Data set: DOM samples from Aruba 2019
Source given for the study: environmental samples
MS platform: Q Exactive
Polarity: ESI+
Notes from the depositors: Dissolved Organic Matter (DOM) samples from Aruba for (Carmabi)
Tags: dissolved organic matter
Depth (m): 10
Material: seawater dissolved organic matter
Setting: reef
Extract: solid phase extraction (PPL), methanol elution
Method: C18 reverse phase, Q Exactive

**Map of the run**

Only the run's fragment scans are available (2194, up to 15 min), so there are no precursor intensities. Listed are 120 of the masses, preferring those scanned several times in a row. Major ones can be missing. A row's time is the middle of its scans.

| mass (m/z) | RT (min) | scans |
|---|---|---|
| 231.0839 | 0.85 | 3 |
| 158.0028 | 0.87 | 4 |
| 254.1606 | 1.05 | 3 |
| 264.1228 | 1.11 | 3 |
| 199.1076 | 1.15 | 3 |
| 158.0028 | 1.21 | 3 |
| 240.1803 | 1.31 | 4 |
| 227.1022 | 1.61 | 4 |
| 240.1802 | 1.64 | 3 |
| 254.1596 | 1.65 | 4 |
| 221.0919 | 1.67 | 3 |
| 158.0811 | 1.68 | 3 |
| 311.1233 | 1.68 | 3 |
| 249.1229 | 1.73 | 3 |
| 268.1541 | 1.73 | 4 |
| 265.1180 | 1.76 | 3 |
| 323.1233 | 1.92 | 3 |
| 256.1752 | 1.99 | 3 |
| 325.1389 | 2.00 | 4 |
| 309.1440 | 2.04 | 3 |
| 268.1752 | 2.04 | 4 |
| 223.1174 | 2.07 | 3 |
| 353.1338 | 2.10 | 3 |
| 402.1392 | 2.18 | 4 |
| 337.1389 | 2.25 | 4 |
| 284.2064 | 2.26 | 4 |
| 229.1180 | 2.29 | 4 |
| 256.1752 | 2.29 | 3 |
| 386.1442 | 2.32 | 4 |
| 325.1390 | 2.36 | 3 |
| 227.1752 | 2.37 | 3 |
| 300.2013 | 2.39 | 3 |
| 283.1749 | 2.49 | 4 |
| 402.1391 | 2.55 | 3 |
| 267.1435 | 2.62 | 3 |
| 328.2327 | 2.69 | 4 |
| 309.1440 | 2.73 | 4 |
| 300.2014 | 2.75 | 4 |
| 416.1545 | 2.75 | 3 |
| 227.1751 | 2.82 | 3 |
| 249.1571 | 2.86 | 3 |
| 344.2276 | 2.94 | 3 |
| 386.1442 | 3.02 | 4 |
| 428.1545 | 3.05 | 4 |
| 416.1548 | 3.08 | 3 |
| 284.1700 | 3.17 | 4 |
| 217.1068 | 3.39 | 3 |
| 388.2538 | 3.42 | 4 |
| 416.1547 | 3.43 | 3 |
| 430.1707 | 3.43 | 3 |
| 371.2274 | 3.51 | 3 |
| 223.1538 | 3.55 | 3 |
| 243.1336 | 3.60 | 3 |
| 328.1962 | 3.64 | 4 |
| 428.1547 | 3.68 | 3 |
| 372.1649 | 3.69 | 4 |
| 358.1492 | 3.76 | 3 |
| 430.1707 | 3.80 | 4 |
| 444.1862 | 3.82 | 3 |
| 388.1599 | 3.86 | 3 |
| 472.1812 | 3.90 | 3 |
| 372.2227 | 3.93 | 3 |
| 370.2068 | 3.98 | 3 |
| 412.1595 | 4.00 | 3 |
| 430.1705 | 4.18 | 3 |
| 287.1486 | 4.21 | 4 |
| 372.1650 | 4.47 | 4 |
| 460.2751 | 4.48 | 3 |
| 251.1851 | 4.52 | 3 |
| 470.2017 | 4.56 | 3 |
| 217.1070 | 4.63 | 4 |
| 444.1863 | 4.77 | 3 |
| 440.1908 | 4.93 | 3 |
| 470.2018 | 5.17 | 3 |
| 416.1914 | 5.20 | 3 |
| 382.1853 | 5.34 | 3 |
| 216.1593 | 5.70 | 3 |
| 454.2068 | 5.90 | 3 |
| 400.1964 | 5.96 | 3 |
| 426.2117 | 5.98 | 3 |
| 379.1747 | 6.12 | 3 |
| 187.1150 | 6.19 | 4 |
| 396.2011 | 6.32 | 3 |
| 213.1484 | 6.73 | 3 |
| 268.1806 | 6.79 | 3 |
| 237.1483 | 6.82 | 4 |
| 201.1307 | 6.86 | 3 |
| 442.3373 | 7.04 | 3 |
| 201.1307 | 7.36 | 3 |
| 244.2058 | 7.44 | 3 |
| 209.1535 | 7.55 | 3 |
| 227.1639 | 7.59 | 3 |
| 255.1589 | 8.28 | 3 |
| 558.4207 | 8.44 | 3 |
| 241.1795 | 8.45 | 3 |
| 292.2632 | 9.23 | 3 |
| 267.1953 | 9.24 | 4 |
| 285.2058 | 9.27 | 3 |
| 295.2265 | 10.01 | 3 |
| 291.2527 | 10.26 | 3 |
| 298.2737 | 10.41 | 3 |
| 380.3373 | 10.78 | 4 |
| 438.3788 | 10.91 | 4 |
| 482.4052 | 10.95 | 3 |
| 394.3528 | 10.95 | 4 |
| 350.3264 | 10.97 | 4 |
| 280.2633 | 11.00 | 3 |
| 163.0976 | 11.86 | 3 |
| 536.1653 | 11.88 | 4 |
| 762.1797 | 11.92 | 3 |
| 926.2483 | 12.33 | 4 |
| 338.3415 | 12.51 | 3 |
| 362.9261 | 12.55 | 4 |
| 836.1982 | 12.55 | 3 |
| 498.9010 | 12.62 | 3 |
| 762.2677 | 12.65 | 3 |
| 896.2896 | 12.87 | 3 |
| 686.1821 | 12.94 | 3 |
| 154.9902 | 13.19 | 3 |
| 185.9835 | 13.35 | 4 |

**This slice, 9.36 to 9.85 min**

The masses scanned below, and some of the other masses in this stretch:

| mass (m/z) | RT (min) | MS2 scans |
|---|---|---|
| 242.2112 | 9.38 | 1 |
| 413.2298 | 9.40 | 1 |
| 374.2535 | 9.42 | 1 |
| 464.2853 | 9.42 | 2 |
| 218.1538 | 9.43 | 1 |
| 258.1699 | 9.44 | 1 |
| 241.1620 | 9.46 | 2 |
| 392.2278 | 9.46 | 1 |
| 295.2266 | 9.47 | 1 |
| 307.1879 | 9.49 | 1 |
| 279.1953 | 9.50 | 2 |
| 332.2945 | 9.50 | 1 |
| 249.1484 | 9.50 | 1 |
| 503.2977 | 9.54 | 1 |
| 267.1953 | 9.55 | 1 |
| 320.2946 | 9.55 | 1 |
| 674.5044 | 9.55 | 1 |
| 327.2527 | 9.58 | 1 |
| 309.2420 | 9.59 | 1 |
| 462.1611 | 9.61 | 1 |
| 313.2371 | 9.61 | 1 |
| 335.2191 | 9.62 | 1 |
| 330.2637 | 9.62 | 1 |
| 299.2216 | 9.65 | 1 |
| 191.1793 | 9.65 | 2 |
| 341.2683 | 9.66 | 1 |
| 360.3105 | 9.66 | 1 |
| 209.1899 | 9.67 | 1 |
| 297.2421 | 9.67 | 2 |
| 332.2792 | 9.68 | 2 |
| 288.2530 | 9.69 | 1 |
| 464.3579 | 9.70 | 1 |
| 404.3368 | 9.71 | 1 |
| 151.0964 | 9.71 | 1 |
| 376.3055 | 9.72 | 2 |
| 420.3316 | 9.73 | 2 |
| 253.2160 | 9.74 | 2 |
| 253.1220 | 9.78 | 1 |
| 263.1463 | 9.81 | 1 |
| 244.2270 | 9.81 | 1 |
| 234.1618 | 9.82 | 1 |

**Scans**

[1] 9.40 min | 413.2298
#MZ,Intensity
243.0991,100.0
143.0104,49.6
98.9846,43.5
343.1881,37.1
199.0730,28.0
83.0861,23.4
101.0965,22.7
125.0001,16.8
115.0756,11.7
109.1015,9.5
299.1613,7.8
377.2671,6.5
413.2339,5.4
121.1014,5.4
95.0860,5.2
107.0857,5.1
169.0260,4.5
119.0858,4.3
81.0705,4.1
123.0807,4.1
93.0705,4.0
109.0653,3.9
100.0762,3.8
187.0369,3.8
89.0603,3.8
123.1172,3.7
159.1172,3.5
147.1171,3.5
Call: C18H38O8P+; most likely C18H37O8P as [M+H]+. No structure assigned. (p = 0.93).
Peak assignments: 81.0705 = C6H9+; 83.0861 = C6H11+; 93.0705 = C7H9+; 95.0860 = C7H11+; 98.9846 = H4O4P+; 101.0965 = C6H13O+; 107.0857 = C8H11+; 109.1015 = C8H13+; 115.0756 = C6H11O2+; 119.0858 = C9H11+; 121.1014 = C9H13+; 123.0807 = C8H11O+; 125.0001 = C2H6O4P+; 143.0104 = C2H8O5P+; 169.0260 = C4H10O5P+; 199.0730 = C6H16O5P+; 243.0991 = C8H20O6P+ (C10H18O2 lost); 343.1881 = C14H32O7P+ (C4H6O lost); 413.2339 = C18H38O8P+ precursor

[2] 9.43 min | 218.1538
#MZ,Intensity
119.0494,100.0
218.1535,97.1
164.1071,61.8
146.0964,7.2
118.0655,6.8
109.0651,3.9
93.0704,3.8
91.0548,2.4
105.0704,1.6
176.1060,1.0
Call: C14H20NO+; most likely C14H19NO as [M+H]+. No structure assigned. (p = 0.98).
Peak assignments: 118.0655 = C8H8N+ (C6H12O lost); 119.0494 = C8H7O+ (C6H13N lost); 146.0964 = C10H12N+ (C4H8O lost); 164.1071 = C10H14NO+ (C4H6 lost); 218.1535 = C14H20NO+ precursor

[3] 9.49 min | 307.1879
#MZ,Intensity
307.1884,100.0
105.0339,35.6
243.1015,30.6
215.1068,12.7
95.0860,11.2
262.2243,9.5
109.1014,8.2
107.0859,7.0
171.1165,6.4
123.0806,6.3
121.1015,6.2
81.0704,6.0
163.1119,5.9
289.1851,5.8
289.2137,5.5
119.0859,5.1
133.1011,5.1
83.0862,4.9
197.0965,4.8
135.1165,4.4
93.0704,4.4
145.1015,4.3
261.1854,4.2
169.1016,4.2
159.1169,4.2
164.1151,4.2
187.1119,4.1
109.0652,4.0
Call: Ion formula C16H28NaO4+; adduct and structure open. This ion alone may not settle the call. (p = 0.91).
Peak assignments: 81.0704 = C6H9+; 83.0862 = C6H11+; 93.0704 = C7H9+; 95.0860 = C7H11+; 105.0339 = C7H5O+; 107.0859 = C8H11+; 109.0652 = C7H9O+ (C9H19NaO3 lost); 109.1014 = C8H13+ (C8H15NaO4 lost); 119.0859 = C9H11+; 121.1015 = C9H13+ (C7H15NaO4 lost); 123.0806 = C8H11O+ (C8H17NaO3 lost); 133.1011 = C10H13+; 135.1165 = C10H15+ (C6H13NaO4 lost); 145.1015 = C11H13+; 159.1169 = C12H15+; 163.1119 = C11H15O+; 169.1016 = C13H13+; 171.1165 = C13H15+; 187.1119 = C13H15O+; 307.1884 = C16H28NaO4+ precursor

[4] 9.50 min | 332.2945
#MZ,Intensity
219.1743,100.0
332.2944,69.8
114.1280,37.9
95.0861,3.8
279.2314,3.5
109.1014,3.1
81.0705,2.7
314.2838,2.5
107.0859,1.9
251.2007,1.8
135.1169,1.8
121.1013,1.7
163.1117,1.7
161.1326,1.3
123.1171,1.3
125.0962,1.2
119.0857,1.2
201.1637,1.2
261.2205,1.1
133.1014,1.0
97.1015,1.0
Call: Ion formula C22H38NO+; adduct and structure open. (p = 1.00).
Peak assignments: 114.1280 = C7H16N+; 219.1743 = C15H23O+ (C7H15N lost); 332.2944 = C22H38NO+ precursor

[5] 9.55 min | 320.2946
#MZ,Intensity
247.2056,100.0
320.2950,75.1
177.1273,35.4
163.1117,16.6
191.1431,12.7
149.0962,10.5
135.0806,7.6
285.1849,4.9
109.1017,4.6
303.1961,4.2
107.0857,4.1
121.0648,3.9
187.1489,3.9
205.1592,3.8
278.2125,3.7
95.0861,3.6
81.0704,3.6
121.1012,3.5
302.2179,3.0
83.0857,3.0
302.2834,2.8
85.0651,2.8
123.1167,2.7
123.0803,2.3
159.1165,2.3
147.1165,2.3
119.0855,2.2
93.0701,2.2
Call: Ion formula C21H38NO+; adduct and structure open. (p = 0.96).
Peak assignments: 107.0857 = C8H11+; 109.1017 = C8H13+; 135.0806 = C9H11O+ (C12H27N lost); 149.0962 = C10H13O+ (C11H25N lost); 163.1117 = C11H15O+ (C10H23N lost); 177.1273 = C12H17O+ (C9H21N lost); 191.1431 = C13H19O+ (C8H19N lost); 247.2056 = C17H27O+ (C4H11N lost); 320.2950 = C21H38NO+ precursor

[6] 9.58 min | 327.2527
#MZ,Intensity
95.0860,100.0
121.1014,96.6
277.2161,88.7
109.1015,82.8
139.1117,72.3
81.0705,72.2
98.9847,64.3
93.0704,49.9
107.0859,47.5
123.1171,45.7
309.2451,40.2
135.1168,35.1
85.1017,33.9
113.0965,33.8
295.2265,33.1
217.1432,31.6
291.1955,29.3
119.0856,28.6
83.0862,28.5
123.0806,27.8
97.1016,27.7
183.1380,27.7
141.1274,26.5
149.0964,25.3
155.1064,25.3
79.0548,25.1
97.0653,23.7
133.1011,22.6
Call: C19H35O4+; most likely C19H34O4 as [M+H]+. No structure assigned. (p = 0.93).
Peak assignments: 79.0548 = C6H7+; 81.0705 = C6H9+; 83.0862 = C6H11+; 85.1017 = C6H13+; 93.0704 = C7H9+; 95.0860 = C7H11+; 97.0653 = C6H9O+; 97.1016 = C7H13+; 107.0859 = C8H11+; 109.1015 = C8H13+; 113.0965 = C7H13O+; 119.0856 = C9H11+; 121.1014 = C9H13+; 123.0806 = C8H11O+; 123.1171 = C9H15+; 133.1011 = C10H13+; 135.1168 = C10H15+ (C9H20O4 lost); 139.1117 = C9H15O+ (C10H20O3 lost); 141.1274 = C9H17O+ (C10H18O3 lost); 149.0964 = C10H13O+; 155.1064 = C9H15O2+ (C10H20O2 lost); 183.1380 = C11H19O2+ (C8H16O2 lost); 217.1432 = C11H21O4+ (C8H14 lost); 277.2161 = C18H29O2+; 295.2265 = C18H31O3+ (CH4O lost)

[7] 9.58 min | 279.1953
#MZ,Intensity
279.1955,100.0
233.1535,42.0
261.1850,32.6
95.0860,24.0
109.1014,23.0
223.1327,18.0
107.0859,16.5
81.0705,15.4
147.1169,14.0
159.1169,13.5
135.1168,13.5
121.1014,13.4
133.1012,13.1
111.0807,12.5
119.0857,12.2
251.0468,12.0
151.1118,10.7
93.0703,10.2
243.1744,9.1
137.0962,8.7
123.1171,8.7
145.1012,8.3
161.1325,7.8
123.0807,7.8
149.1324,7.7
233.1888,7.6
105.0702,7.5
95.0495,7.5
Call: C17H27O3+; most likely C17H26O3 as [M+H]+. No structure assigned. (p = 0.85).
Peak assignments: 81.0705 = C6H9+ (C11H18O3 lost); 93.0703 = C7H9+ (C10H18O3 lost); 95.0495 = C6H7O+ (C11H20O2 lost); 95.0860 = C7H11+ (C10H16O3 lost); 105.0702 = C8H9+ (C9H18O3 lost); 107.0859 = C8H11+ (C9H16O3 lost); 109.1014 = C8H13+ (C9H14O3 lost); 111.0807 = C7H11O+ (C10H16O2 lost); 119.0857 = C9H11+ (C8H16O3 lost); 121.1014 = C9H13+ (C8H14O3 lost); 123.0807 = C8H11O+ (C9H16O2 lost); 123.1171 = C9H15+ (C8H12O3 lost); 133.1012 = C10H13+ (C7H14O3 lost); 135.1168 = C10H15+ (C7H12O3 lost); 137.0962 = C9H13O+ (C8H14O2 lost); 145.1012 = C11H13+ (C6H14O3 lost); 147.1169 = C11H15+ (C6H12O3 lost); 149.1324 = C11H17+ (C6H10O3 lost); 151.1118 = C10H15O+ (C7H12O2 lost); 159.1169 = C12H15+ (C5H12O3 lost); 161.1325 = C12H17+ (C5H10O3 lost); 223.1327 = C13H19O3+ (C4H8 lost); 233.1535 = C15H21O2+ (C2H6O lost); 243.1744 = C17H23O+ (2 H2O lost); 261.1850 = C17H25O2+ (H2O lost); 279.1955 = C17H27O3+ precursor

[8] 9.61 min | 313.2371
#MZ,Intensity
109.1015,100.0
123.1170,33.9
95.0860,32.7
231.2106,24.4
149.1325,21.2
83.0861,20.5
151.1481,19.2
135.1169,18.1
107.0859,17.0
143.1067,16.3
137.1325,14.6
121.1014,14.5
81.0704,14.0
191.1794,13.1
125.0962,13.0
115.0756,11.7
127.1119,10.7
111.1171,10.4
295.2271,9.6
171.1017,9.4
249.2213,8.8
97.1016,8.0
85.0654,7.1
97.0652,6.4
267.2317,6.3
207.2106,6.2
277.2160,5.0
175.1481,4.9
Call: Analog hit: Nephrosteranic acid | CCCCCCCCCCCC1OC(=O)C(C)C1C(=O)O | [M+H]+ | delta +14.0157 | +CH2. (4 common, 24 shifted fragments) Ion C18H33O4+, neutral C18H32O4. The formula is firmer than the structure.
Peak assignments: 81.0704 = C6H9+; 83.0861 = C6H11+; 95.0860 = C7H11+; 97.0652 = C6H9O+; 97.1016 = C7H13+; 107.0859 = C8H11+; 109.1015 = C8H13+; 111.1171 = C8H15+; 121.1014 = C9H13+ (C9H20O4 lost); 123.1170 = C9H15+ (C9H18O4 lost); 125.0962 = C8H13O+ (C10H20O3 lost); 135.1169 = C10H15+ (C8H18O4 lost); 137.1325 = C10H17+ (C8H16O4 lost); 149.1325 = C11H17+ (C7H16O4 lost); 151.1481 = C11H19+ (C7H14O4 lost); 191.1794 = C14H23+ (C4H10O4 lost); 207.2106 = C15H27+ (C3H6O4 lost); 231.2106 = C17H27+; 249.2213 = C17H29O+ (CH2O2 + H2O lost); 277.2160 = C18H29O2+ (2 H2O lost); 295.2271 = C18H31O3+ (H2O lost)

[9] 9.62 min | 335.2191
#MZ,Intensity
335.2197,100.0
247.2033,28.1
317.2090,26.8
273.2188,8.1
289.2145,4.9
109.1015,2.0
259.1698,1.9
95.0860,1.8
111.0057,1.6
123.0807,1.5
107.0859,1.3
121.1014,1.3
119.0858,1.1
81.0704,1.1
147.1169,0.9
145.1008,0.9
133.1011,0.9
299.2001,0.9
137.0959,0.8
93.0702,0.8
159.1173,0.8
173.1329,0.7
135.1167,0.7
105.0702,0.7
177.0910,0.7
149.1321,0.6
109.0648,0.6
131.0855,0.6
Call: Elutes with scan 8, and together they fit one molecule, C18H32O4, as [M+H]+ there and [M+Na]+ here. The ion is then C18H32NaO4+.
Peak assignments: 95.0860 = C7H11+; 107.0859 = C8H11+; 109.1015 = C8H13+; 111.0057 = C3H4NaO3+; 119.0858 = C9H11+; 121.1014 = C9H13+; 123.0807 = C8H11O+; 247.2033 = C15H28NaO+ (C3H4O3 lost); 273.2188 = C17H30NaO+ (CH2O3 lost); 289.2145 = C17H30NaO2+ (CH2O2 lost); 317.2090 = C18H30NaO3+ (H2O lost); 335.2197 = C18H32NaO4+ precursor

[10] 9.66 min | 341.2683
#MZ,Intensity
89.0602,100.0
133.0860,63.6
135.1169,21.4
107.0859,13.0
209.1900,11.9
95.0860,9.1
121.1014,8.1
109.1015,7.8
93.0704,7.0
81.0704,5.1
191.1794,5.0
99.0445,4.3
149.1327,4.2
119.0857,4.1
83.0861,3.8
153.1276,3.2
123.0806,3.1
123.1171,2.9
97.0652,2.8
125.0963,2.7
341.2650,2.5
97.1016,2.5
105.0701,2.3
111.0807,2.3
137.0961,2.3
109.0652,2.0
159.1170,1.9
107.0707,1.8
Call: C20H37O4+; most likely C20H36O4 as [M+H]+. No structure assigned. (p = 0.75).
Peak assignments: 81.0704 = C6H9+; 93.0704 = C7H9+; 95.0860 = C7H11+; 99.0445 = C5H7O2+; 107.0859 = C8H11+; 109.1015 = C8H13+; 119.0857 = C9H11+; 121.1014 = C9H13+; 135.1169 = C10H15+; 149.1327 = C11H17+ (C9H20O4 lost); 191.1794 = C14H23+ (C6H14O4 lost); 209.1900 = C14H25O+ (C6H12O3 lost)

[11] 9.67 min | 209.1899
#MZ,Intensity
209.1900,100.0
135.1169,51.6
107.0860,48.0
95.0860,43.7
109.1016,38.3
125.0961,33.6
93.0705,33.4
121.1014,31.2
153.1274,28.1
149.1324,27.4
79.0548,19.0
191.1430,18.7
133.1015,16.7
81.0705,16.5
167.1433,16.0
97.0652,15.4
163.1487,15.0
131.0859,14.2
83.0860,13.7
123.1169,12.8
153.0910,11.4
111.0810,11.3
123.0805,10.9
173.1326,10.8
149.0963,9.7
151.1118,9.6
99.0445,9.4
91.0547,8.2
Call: Ion formula C14H25O+; adduct and structure open. (p = 1.00).
Peak assignments: 79.0548 = C6H7+ (C8H18O lost); 81.0705 = C6H9+ (C8H16O lost); 83.0860 = C6H11+ (C8H14O lost); 91.0547 = C7H7+; 93.0705 = C7H9+ (C7H16O lost); 95.0860 = C7H11+ (C7H14O lost); 97.0652 = C6H9O+ (C8H16 lost); 107.0860 = C8H11+ (C6H14O lost); 109.1016 = C8H13+ (C6H12O lost); 111.0810 = C7H11O+ (C7H14 lost); 121.1014 = C9H13+ (C5H12O lost); 123.0805 = C8H11O+ (C6H14 lost); 123.1169 = C9H15+ (C5H10O lost); 125.0961 = C8H13O+ (C6H12 lost); 135.1169 = C10H15+ (C4H10O lost); 149.1324 = C11H17+ (C3H8O lost); 151.1118 = C10H15O+ (C4H10 lost); 153.1274 = C10H17O+ (C4H8 lost); 163.1487 = C12H19+ (C2H6O lost); 167.1433 = C11H19O+ (C3H6 lost); 209.1900 = C14H25O+ precursor

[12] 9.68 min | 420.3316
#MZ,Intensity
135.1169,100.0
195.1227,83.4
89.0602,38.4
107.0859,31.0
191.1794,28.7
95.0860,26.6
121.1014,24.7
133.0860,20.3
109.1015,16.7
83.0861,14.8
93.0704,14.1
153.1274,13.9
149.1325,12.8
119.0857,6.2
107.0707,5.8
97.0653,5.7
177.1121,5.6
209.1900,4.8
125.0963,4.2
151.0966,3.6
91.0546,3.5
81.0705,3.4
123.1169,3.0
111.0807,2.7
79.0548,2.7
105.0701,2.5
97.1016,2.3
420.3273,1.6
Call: C22H46NO6+; most likely C22H42O6 as [M+NH4]+. No structure assigned. (p = 0.91).
Peak assignments: 83.0861 = C6H11+; 93.0704 = C7H9+; 95.0860 = C7H11+; 97.0653 = C6H9O+; 107.0707 = C4H11O3+; 107.0859 = C8H11+; 109.1015 = C8H13+; 119.0857 = C9H11+; 121.1014 = C9H13+; 125.0963 = C8H13O+; 135.1169 = C10H15+; 149.1325 = C11H17+; 153.1274 = C10H17O+; 191.1794 = C14H23+; 195.1227 = C8H19O5+; 209.1900 = C14H25O+

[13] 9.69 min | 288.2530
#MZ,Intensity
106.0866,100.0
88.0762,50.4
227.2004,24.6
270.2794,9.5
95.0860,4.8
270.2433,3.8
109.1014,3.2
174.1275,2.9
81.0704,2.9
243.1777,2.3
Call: Lauryl diethanolamide, C16H33NO3, [M+H]+, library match (level 2). SMILES CCCCCCCCCCCC(=O)N(CCO)CCO Chain isomers are possible.
Peak assignments: 81.0704 = C6H9+; 88.0762 = C4H10NO+; 95.0860 = C7H11+; 106.0866 = C4H12NO2+ (C12H22O lost); 109.1014 = C8H13+; 227.2004 = C14H27O2+ (C2H7NO lost); 270.2433 = C16H32NO2+ (H2O lost)

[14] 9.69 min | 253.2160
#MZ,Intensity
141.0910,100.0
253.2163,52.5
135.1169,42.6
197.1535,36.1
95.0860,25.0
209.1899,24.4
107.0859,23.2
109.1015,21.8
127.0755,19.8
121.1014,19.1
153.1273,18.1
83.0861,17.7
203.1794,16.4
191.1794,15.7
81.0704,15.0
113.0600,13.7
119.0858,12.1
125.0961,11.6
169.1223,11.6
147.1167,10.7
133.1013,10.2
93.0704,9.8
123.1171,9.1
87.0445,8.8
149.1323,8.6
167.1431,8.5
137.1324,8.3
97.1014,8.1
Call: Ion formula C16H29O2+; adduct and structure open. (p = 0.98).
Peak assignments: 81.0704 = C6H9+ (C10H20O2 lost); 83.0861 = C6H11+ (C10H18O2 lost); 87.0445 = C4H7O2+ (C12H22 lost); 93.0704 = C7H9+ (C9H20O2 lost); 95.0860 = C7H11+ (C9H18O2 lost); 97.1014 = C7H13+ (C9H16O2 lost); 107.0859 = C8H11+ (C8H18O2 lost); 109.1015 = C8H13+ (C8H16O2 lost); 113.0600 = C6H9O2+ (C10H20 lost); 119.0858 = C9H11+; 121.1014 = C9H13+ (C7H16O2 lost); 123.1171 = C9H15+ (C7H14O2 lost); 125.0961 = C8H13O+ (C8H16O lost); 127.0755 = C7H11O2+ (C9H18 lost); 133.1013 = C10H13+; 135.1169 = C10H15+ (C6H14O2 lost); 137.1324 = C10H17+ (C6H12O2 lost); 141.0910 = C8H13O2+ (C8H16 lost); 149.1323 = C11H17+ (C5H12O2 lost); 153.1273 = C10H17O+ (C6H12O lost); 167.1431 = C11H19O+ (C5H10O lost); 169.1223 = C10H17O2+ (C6H12 lost); 191.1794 = C14H23+ (C2H6O2 lost); 197.1535 = C12H21O2+ (C4H8 lost); 203.1794 = C15H23+; 209.1899 = C14H25O+ (C2H4O lost); 253.2163 = C16H29O2+ precursor

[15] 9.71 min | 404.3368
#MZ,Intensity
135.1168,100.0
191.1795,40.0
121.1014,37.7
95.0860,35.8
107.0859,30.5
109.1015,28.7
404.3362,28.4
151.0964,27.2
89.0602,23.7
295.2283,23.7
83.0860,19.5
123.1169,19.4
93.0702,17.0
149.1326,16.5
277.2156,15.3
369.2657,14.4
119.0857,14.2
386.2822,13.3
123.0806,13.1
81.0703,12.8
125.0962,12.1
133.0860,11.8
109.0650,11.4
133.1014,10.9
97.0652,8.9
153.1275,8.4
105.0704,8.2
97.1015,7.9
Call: Candidate ion formulas, none certain: C22H46NO5+ 0.83. If right, neutral C22H42O5, [M+NH4]+. Assuming C22H46NO5+: assigned product ions: 191.1795 C14H23+, 153.1275 C10H17O+, 151.0964 C6H15O4+, 149.1326 C11H17+, 135.1168 C10H15+, 133.1014 C10H13+, 125.0962 C8H13O+, 123.1169 C9H15+, 123.0806 C8H11O+, 121.1014 C9H13+, 119.0857 C9H11+, 109.1015 C8H13+, 109.0650 C7H9O+, 107.0859 C8H11+, 105.0704 C8H9+, 97.1015 C7H13+, 97.0652 C6H9O+, 95.0860 C7H11+, 93.0702 C7H9+, 83.0860 C6H11+, 81.0703 C6H9+. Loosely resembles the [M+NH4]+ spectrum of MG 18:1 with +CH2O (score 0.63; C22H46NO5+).

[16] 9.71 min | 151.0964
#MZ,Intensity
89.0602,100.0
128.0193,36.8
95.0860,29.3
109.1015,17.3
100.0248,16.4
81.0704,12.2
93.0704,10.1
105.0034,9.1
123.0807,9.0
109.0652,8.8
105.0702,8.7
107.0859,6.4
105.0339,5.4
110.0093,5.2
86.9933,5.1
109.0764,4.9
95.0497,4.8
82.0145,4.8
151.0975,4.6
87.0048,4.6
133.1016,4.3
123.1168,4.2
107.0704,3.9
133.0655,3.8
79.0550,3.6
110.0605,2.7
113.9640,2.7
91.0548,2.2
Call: [M+H]+ of C6H14O4, probably Triethylene glycol, OCCOCCOCCO.

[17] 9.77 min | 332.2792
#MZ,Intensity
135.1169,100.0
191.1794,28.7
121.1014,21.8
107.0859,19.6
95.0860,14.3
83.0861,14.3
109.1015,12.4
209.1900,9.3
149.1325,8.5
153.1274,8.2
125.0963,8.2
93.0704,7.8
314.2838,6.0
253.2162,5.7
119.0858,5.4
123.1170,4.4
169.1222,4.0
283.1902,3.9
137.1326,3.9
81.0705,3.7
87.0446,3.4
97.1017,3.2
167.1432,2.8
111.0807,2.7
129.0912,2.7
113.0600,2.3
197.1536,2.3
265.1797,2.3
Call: C18H38NO4+; most likely C18H34O4 as [M+NH4]+. No structure assigned. (p = 0.87).
Candidates for C18H34O4 [M+NH4]+, with the chance of each: CC(C)CC(C)(C#CC(C)(CC(C)C)OCCO)OCCO: 0.29; other: 0.71
Peak assignments: 83.0861 = C6H11+; 93.0704 = C7H9+; 95.0860 = C7H11+; 107.0859 = C8H11+; 109.1015 = C8H13+; 119.0858 = C9H11+; 121.1014 = C9H13+; 123.1170 = C9H15+; 125.0963 = C8H13O+; 135.1169 = C10H15+; 149.1325 = C11H17+; 153.1274 = C10H17O+; 169.1222 = C10H17O2+; 253.2162 = C16H29O2+

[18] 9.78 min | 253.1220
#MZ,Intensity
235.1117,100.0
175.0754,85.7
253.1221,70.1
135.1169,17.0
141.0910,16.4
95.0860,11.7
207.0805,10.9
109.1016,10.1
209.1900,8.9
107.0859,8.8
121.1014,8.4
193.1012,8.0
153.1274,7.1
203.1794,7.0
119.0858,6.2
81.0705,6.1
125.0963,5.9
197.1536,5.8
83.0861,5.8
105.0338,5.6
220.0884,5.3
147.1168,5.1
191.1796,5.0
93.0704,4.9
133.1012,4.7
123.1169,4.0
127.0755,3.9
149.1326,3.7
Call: C17H17O2+; most likely C17H16O2 as [M+H]+. No structure assigned. (p = 0.86).
Peak assignments: 81.0705 = C6H9+ (C11H8O2 lost); 83.0861 = C6H11+ (C11H6O2 lost); 93.0704 = C7H9+ (C10H8O2 lost); 95.0860 = C7H11+ (C10H6O2 lost); 105.0338 = C7H5O+ (C10H12O lost); 107.0859 = C8H11+ (C9H6O2 lost); 119.0858 = C9H11+ (C8H6O2 lost); 121.1014 = C9H13+ (C8H4O2 lost); 133.1012 = C10H13+ (C7H4O2 lost); 175.0754 = C11H11O2+ (C6H6 lost); 193.1012 = C15H13+ (C2H4O2 lost); 207.0805 = C15H11O+ (C2H6O lost); 235.1117 = C17H15O+ (H2O lost); 253.1221 = C17H17O2+ precursor

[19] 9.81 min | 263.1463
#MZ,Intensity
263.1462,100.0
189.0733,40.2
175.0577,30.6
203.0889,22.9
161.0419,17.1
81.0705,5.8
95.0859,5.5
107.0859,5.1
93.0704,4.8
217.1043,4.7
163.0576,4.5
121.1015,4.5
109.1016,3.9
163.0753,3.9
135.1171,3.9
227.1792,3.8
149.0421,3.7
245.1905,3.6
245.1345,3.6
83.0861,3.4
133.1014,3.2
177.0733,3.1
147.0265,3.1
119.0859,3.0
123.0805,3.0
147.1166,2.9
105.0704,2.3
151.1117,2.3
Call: C16H23OS+; most likely C16H22OS as [M+H]+. No structure assigned. (p = 0.80).
Candidates for C16H22OS [M+H]+, with the chance of each: CC1(C)CCCC2(C)c3ccccc3S(=O)CC12 (in silico): 0.11; other: 0.89
Peak assignments: 81.0705 = C6H9+ (C10H14OS lost); 83.0861 = C6H11+ (C10H12OS lost); 93.0704 = C7H9+ (C9H14OS lost); 95.0859 = C7H11+ (C9H12OS lost); 105.0704 = C8H9+ (C8H14OS lost); 107.0859 = C8H11+ (C8H12OS lost); 109.1016 = C8H13+ (C8H10OS lost); 119.0859 = C9H11+ (C7H12OS lost); 121.1015 = C9H13+ (C7H10OS lost); 123.0805 = C8H11O+ (C8H12S lost); 133.1014 = C10H13+ (C6H10OS lost); 135.1171 = C10H15+ (C6H8OS lost); 147.0265 = C9H7S+ (C7H16O lost); 147.1166 = C11H15+ (C5H8OS lost); 149.0421 = C9H9S+ (C7H14O lost); 151.1117 = C10H15O+ (C6H8S lost); 161.0419 = C10H9S+ (C6H14O lost); 163.0576 = C10H11S+ (C6H12O lost); 175.0577 = C11H11S+ (C5H12O lost); 177.0733 = C11H13S+ (C5H10O lost); 189.0733 = C12H13S+ (C4H10O lost); 203.0889 = C13H15S+ (C3H8O lost); 217.1043 = C14H17S+ (C2H6O lost); 263.1462 = C16H23OS+ precursor

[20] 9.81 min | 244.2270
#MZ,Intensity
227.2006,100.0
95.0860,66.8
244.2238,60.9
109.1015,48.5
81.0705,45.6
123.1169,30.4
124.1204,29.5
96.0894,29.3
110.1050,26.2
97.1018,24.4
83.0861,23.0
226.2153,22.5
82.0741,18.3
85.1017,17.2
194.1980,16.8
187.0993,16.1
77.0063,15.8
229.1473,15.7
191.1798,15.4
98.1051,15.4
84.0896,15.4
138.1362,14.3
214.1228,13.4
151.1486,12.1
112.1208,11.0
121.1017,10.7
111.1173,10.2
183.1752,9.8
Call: Ion formula C14H30NO2+; adduct and structure open. (p = 1.00).
Peak assignments: 81.0705 = C6H9+; 83.0861 = C6H11+ (C8H19NO2 lost); 85.1017 = C6H13+ (C8H17NO2 lost); 95.0860 = C7H11+; 97.1018 = C7H13+ (C7H17NO2 lost); 109.1015 = C8H13+; 111.1173 = C8H15+ (C6H15NO2 lost); 121.1017 = C9H13+; 123.1169 = C9H15+; 151.1486 = C11H19+; 183.1752 = C12H23O+ (C2H7NO lost); 191.1798 = C14H23+ (2 H2O + NH3 lost); 227.2006 = C14H27O2+ (NH3 lost)

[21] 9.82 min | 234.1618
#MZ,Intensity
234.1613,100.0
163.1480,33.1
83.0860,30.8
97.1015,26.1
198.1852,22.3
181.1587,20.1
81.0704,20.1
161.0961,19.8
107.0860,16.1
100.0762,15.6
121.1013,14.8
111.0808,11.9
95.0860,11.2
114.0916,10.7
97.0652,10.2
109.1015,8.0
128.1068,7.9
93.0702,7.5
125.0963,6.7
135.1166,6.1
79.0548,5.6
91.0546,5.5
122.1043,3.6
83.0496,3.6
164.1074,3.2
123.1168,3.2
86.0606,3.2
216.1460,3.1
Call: Ion formula probably C12H25ClNO+. (p = 0.79).
Peak assignments: 79.0548 = C6H7+; 81.0704 = C6H9+; 83.0496 = C5H7O+; 83.0860 = C6H11+ (C6H14ClNO lost); 86.0606 = C4H8NO+ (C8H17Cl lost); 93.0702 = C7H9+; 95.0860 = C7H11+; 97.0652 = C6H9O+; 97.1015 = C7H13+ (C5H12ClNO lost); 100.0762 = C5H10NO+ (C7H15Cl lost); 107.0860 = C8H11+; 109.1015 = C8H13+; 111.0808 = C7H11O+; 114.0916 = C6H12NO+ (C6H13Cl lost); 121.1013 = C9H13+; 123.1168 = C9H15+; 125.0963 = C8H13O+; 128.1068 = C7H14NO+ (C5H11Cl lost); 198.1852 = C12H24NO+ (HCl lost); 234.1613 = C12H25ClNO+ precursor

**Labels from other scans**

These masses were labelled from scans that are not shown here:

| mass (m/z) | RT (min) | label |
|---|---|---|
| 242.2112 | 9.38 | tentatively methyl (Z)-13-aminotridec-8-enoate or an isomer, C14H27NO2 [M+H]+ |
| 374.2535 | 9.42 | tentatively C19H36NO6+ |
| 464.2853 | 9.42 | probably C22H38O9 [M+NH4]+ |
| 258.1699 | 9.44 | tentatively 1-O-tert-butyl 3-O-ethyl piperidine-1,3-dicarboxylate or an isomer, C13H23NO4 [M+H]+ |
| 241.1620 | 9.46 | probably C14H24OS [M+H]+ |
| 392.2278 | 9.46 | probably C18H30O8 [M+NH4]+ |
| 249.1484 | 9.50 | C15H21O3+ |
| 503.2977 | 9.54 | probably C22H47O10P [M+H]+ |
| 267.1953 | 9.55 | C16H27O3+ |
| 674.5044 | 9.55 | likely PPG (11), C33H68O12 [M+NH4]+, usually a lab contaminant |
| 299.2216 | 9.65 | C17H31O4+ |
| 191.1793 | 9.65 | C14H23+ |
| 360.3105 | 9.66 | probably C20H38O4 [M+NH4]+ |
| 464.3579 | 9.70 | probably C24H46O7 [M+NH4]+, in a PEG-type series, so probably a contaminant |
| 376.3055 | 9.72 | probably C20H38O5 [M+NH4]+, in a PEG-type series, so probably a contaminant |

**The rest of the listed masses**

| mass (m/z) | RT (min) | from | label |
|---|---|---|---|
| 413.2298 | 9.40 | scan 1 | probably C18H37O8P [M+H]+ |
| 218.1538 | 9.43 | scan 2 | probably C14H19NO [M+H]+ |
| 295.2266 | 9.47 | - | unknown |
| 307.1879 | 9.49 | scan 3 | probably C16H28NaO4+ |
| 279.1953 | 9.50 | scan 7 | probably C17H26O3 [M+H]+ |
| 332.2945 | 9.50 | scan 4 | C22H38NO+ |
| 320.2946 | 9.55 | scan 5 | C21H38NO+ |
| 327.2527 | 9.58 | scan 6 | probably C19H34O4 [M+H]+ |
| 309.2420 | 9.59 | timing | probably [M+H-H2O]+ of the molecule that gives 327.2527 (C19H34O4) |
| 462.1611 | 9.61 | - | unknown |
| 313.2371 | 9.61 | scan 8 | probably C18H32O4 [M+H]+ |
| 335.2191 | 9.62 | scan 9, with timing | probably [M+Na]+ of the molecule that gives 313.2371 (C18H32O4) |
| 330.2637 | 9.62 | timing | probably [M+NH4]+ of the molecule that gives 313.2371 (C18H32O4) |
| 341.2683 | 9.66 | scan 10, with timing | probably [M+H-H2O]+ of the molecule that gives 376.3055 (C20H38O5), in a PEG-type series, so probably a contaminant |
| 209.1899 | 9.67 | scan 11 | C14H25O+ |
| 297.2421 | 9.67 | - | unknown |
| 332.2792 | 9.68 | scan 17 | probably C18H34O4 [M+NH4]+, in a PEG-type series, so probably a contaminant |
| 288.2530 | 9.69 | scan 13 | putatively Lauryl diethanolamide or an isomer, C16H33NO3 [M+H]+, usually a lab contaminant |
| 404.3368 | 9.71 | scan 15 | unknown |
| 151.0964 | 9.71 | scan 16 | likely Triethylene glycol, C6H14O4 [M+H]+, usually a lab contaminant |
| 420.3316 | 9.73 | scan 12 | probably C22H42O6 [M+NH4]+, in a PEG-type series, so probably a contaminant |
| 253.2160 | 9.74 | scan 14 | C16H29O2+ |
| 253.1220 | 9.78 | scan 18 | probably C17H16O2 [M+H]+ |
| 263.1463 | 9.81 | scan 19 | probably C16H22OS [M+H]+ |
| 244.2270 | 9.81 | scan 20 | C14H30NO2+, in a PEG-type series, so probably a contaminant |
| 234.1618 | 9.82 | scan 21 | tentatively C12H25ClNO+ |

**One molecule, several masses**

- At 9.58 min, 2 masses probably come from one molecule, C19H34O4: 327.2527 [M+H]+ and 309.2420 [M+H-H2O]+.
- At 9.61 min, 3 masses probably come from one molecule, C18H32O4: 313.2371 [M+H]+, 335.2191 [M+Na]+ and 330.2637 [M+NH4]+.
- At 9.72 min, 2 masses probably come from one molecule, C20H38O5, in a PEG-type series, so probably a contaminant: 376.3055 [M+NH4]+ and 341.2683 [M+H-H2O]+.